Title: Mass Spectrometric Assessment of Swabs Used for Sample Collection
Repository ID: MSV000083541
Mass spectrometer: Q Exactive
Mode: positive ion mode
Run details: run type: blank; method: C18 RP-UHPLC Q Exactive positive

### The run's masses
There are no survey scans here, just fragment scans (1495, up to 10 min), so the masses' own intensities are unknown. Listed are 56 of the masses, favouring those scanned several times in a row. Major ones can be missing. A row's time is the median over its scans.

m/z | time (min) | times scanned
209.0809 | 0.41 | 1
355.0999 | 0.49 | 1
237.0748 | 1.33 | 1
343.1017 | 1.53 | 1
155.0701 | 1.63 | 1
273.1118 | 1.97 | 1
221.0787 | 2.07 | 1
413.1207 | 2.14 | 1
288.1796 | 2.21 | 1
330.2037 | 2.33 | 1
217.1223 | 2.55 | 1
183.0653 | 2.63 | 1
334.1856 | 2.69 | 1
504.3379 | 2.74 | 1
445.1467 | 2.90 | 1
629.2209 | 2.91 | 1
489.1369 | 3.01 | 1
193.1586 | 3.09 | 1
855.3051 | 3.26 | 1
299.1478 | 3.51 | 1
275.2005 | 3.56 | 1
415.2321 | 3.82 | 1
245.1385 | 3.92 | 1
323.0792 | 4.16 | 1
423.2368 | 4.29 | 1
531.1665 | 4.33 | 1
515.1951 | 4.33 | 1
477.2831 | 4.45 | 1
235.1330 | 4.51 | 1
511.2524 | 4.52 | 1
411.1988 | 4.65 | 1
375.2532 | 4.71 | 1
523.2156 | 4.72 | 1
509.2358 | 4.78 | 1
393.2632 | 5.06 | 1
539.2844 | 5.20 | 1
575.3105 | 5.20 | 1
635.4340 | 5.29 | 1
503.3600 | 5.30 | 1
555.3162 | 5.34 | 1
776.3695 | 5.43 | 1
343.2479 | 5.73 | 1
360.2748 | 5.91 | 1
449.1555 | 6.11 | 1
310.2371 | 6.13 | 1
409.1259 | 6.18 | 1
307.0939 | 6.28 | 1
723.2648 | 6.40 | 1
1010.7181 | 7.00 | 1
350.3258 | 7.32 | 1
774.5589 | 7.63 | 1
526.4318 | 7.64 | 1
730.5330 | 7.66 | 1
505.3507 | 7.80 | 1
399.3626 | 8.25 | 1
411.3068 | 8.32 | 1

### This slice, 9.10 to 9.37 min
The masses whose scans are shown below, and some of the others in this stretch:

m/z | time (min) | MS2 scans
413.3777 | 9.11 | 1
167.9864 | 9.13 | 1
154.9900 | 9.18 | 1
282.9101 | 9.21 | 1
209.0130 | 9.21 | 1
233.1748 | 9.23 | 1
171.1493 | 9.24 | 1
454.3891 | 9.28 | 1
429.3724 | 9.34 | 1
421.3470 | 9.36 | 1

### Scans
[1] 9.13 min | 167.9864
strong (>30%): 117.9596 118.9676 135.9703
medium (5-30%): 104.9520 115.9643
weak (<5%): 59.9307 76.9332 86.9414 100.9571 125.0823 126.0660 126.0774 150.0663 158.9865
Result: Likely inorganic or metal-containing ion.

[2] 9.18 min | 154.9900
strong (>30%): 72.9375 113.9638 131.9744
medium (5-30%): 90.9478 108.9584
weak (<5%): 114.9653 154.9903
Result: Likely inorganic or metal-containing ion.

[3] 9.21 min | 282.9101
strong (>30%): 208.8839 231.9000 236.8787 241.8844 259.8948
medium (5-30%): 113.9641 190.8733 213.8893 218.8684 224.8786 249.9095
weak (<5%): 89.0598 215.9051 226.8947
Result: Likely inorganic or metal-containing ion.

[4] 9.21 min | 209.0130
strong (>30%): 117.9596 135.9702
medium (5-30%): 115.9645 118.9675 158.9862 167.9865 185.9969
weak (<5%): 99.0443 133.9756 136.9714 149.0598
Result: Likely inorganic or metal-containing ion.

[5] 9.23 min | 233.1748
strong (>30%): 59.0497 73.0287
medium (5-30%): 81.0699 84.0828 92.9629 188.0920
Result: Likely formula C12H24O4 ([M+H]+, ion C12H25O4+).
Structure candidates for C12H24O4 [M+H]+, most likely first:
  3-[3-(3-prop-2-enoxypropoxy)propoxy]propan-1-ol, C=CCOCCCOCCCOCCCO: 42%
  C=CCOCC(C)OCC(C)OCC(C)O: 4%
  other: 54%

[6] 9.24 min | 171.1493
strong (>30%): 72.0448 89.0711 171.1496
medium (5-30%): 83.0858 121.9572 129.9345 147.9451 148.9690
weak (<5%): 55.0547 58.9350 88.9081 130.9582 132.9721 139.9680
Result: Tentatively 3-Cyclohexyl-1,1-dimethylurea, CN(C)C(=O)NC1CCCCC1 (C9H18N2O, [M+H]+).
Structure candidates for C9H18N2O [M+H]+, most likely first:
  3-Cyclohexyl-1,1-dimethylurea, CN(C)C(=O)NC1CCCCC1: 70%
  other: 30%

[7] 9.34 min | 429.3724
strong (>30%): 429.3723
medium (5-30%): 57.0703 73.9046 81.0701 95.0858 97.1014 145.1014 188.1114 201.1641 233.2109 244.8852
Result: Tentative composition C29H49O2+.

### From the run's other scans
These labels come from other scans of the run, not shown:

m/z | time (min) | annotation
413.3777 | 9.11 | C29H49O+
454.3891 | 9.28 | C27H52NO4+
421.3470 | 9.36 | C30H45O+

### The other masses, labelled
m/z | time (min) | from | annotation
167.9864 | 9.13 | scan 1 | probably an inorganic or metal-containing ion
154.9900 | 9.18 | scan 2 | probably an inorganic or metal-containing ion
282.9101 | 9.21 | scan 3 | probably an inorganic or metal-containing ion
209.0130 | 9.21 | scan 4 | probably an inorganic or metal-containing ion
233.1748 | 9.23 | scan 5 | probably C12H24O4 [M+H]+
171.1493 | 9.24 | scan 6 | tentatively 3-Cyclohexyl-1,1-dimethylurea, C9H18N2O [M+H]+
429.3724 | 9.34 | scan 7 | tentatively C29H49O2+